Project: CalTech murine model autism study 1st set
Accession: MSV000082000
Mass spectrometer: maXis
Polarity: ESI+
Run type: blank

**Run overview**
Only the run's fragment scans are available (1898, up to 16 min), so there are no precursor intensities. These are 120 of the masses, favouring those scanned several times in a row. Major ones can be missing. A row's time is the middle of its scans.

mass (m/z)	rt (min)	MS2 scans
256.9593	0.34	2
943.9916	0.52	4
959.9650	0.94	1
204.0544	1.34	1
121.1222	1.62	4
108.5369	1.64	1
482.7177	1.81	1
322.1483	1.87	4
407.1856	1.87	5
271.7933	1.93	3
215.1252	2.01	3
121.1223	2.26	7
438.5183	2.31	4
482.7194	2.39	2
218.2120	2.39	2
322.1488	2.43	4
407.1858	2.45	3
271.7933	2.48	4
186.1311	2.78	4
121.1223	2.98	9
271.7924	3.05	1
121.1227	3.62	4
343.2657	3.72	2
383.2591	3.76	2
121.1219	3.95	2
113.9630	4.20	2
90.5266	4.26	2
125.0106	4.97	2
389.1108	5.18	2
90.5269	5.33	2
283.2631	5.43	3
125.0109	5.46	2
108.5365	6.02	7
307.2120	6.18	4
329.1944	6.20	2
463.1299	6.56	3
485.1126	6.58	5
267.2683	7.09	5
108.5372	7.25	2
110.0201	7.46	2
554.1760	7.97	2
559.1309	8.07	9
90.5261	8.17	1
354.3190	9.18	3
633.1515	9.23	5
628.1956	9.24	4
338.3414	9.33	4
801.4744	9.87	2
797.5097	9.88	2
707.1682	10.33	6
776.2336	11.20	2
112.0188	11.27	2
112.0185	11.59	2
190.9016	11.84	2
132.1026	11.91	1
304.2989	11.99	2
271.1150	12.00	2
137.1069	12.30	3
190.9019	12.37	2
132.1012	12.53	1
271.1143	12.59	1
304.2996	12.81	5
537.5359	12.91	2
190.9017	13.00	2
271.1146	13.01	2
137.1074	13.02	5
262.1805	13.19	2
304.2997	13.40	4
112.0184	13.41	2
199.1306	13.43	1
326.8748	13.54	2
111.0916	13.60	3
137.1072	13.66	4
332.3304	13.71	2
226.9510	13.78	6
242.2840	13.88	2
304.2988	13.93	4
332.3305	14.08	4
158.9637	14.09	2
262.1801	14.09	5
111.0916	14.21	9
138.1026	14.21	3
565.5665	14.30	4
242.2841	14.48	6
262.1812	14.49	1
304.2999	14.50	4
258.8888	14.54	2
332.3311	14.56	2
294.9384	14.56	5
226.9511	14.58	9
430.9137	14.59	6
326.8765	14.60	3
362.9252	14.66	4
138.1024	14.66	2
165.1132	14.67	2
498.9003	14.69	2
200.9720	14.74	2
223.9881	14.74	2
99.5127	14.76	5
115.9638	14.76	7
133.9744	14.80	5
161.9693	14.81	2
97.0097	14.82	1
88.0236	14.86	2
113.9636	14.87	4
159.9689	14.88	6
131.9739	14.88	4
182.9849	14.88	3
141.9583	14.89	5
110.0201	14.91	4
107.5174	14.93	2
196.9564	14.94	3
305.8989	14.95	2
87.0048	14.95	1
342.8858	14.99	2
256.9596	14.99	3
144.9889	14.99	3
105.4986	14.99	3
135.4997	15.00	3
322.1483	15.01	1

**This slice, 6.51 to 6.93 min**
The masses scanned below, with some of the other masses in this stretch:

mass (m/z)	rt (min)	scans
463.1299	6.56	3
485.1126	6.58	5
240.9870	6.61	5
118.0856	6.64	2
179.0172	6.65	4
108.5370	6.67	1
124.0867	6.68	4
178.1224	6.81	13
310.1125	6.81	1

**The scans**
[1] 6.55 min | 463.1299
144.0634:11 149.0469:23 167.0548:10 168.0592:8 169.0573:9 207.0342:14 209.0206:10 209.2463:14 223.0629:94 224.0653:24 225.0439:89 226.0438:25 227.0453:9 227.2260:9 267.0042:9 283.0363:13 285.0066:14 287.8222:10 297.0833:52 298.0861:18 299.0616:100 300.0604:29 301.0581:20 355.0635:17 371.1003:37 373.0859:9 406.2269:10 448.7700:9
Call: Reads as siloxane background ion. Estimated probability 0.85.

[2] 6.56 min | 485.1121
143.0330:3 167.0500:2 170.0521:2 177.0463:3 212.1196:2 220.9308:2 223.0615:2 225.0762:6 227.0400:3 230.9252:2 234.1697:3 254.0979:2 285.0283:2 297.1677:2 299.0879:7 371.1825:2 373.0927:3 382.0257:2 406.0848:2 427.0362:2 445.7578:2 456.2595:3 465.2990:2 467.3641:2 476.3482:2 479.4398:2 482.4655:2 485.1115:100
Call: Tentative composition C23H21F3N2NaO3S+. This ion alone may not settle the call.

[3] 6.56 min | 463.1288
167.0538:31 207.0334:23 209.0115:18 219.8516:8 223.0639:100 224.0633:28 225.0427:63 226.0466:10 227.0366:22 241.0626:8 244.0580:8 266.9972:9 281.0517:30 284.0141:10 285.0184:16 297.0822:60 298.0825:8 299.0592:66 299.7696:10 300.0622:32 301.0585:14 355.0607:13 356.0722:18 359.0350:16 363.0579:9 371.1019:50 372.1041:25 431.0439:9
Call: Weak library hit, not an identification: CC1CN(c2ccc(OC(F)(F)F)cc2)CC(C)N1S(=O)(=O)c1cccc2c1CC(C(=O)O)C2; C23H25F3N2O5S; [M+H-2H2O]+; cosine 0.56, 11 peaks.

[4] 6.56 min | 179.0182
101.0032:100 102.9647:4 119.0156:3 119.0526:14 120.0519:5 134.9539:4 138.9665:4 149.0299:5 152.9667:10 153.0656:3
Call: The ion is C4H12NaO2S2+. Estimated probability 0.93.
Peak assignments: 101.0032 C2H6NaOS+; 102.9647 CH4NaS2+; 134.9539 CH4NaO2S2+

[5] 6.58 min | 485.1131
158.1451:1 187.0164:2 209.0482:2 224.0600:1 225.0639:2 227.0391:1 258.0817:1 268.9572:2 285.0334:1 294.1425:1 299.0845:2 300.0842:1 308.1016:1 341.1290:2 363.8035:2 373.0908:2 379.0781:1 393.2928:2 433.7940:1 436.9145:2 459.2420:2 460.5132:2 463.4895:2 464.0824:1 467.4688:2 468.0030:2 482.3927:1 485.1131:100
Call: Tentative composition C23H21F3N2NaO3S+. This ion alone may not settle the call. Estimated probability 0.73.

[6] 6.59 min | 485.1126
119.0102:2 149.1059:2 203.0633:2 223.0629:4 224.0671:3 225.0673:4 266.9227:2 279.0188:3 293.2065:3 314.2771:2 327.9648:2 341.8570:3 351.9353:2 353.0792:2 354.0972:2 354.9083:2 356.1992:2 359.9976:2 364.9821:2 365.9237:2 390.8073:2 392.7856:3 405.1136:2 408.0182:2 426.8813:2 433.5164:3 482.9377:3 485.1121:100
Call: Tentative composition C23H21F3N2NaO3S+. This ion alone may not settle the call.

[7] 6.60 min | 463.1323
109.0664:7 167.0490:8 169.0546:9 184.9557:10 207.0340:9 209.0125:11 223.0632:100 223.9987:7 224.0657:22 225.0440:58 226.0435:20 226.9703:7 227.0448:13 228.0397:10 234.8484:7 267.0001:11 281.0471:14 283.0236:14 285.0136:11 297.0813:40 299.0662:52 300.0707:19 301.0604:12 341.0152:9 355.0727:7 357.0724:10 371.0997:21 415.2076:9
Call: Reads as siloxane background ion. Estimated probability 0.80.

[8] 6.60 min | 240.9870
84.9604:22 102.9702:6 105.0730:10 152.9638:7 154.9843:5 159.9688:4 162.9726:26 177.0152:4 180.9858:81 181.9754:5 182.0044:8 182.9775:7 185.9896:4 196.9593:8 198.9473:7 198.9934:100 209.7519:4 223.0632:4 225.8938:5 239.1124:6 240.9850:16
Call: Reads as inorganic or metal-containing ion. Estimated probability 0.80.

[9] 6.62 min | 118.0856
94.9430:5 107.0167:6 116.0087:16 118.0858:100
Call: Tentative composition C5H12NO2+. This scan alone may not settle the call.

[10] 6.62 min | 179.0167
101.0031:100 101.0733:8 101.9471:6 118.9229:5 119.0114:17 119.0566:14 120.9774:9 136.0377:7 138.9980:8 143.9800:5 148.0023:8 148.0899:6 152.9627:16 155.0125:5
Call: The ion is C4H12NaO2S2+. This scan alone may not settle the call. Estimated probability 0.91.
Peak assignments: 101.0031 C2H6NaOS+

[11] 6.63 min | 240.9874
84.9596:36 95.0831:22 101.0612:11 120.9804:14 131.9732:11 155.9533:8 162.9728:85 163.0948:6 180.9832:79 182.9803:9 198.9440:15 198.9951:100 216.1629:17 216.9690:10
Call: Reads as inorganic or metal-containing ion. Estimated probability 0.80.

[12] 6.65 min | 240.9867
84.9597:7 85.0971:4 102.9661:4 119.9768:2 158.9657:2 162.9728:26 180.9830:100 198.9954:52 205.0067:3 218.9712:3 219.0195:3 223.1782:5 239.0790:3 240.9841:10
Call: Reads as inorganic or metal-containing ion. Estimated probability 0.80.

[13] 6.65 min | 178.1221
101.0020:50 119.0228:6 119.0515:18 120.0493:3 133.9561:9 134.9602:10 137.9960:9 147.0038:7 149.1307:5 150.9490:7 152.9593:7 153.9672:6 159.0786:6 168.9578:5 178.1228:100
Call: Tentative composition C11H16NO+. This scan alone may not settle the call.

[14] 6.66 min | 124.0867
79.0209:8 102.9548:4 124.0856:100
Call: Tentative composition C6H10N3+. This scan alone may not settle the call.

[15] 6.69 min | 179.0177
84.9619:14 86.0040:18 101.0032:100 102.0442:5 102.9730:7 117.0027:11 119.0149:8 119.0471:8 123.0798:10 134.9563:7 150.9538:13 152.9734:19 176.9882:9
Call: The ion is C4H12NaO2S2+. This scan alone may not settle the call. Estimated probability 0.90.
Peak assignments: 101.0032 C2H6NaOS+

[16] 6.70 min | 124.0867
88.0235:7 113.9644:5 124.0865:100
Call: Tentative composition C6H10N3+. This scan alone may not settle the call.

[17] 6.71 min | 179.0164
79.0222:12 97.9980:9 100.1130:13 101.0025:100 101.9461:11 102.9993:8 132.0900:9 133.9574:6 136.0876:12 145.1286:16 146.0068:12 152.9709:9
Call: The ion is C4H12NaO2S2+. This scan alone may not settle the call. Estimated probability 0.91.
Peak assignments: 101.0025 C2H6NaOS+

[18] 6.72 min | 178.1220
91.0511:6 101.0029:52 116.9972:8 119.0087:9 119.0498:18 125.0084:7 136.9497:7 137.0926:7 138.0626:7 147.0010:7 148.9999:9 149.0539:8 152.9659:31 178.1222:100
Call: Tentative composition C11H16NO+.

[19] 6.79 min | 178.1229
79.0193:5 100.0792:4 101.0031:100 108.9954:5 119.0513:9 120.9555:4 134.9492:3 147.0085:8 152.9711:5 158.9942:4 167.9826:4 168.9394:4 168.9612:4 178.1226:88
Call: Tentative composition C11H16NO+. This scan alone may not settle the call. Much of the strong signal is not assigned to this ion.

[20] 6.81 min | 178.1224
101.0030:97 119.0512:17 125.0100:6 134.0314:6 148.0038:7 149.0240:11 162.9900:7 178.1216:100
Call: Tentative composition C11H16NO+. This scan alone may not settle the call. Much of the strong signal is not assigned to this ion.

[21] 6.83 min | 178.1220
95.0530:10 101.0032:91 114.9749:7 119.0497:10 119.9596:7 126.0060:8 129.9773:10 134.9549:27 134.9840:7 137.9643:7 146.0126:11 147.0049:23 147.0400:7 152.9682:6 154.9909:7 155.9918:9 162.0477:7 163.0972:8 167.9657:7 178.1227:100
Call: Tentative composition C11H16NO+. This scan alone may not settle the call. Much of the strong signal is not assigned to this ion.

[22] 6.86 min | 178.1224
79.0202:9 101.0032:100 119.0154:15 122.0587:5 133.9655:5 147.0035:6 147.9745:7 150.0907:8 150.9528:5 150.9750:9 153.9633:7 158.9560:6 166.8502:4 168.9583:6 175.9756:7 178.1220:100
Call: Tentative composition C11H16NO+. Much of the strong signal is not assigned to this ion.

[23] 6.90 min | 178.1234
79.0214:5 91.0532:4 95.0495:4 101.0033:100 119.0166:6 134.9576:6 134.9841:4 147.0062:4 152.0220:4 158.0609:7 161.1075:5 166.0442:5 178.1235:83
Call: Tentative composition C11H16NO+. This scan alone may not settle the call. Much of the strong signal is not assigned to this ion.

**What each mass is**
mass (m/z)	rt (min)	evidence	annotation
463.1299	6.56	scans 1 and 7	probably a siloxane background ion
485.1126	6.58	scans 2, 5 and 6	tentatively C23H21F3N2NaO3S+
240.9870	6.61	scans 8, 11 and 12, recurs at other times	probably an inorganic or metal-containing ion (perhaps background, or a peak's tail)
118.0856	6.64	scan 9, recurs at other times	tentatively C5H12NO2+ (perhaps background, or a peak's tail)
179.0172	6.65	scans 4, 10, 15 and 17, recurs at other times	C4H12NaO2S2+ (perhaps background, or a peak's tail)
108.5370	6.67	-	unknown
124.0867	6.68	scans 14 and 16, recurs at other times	tentatively C6H10N3+ (perhaps background, or a peak's tail)
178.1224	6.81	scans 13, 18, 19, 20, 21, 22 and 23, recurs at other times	tentatively C11H16NO+ (perhaps background, or a peak's tail)
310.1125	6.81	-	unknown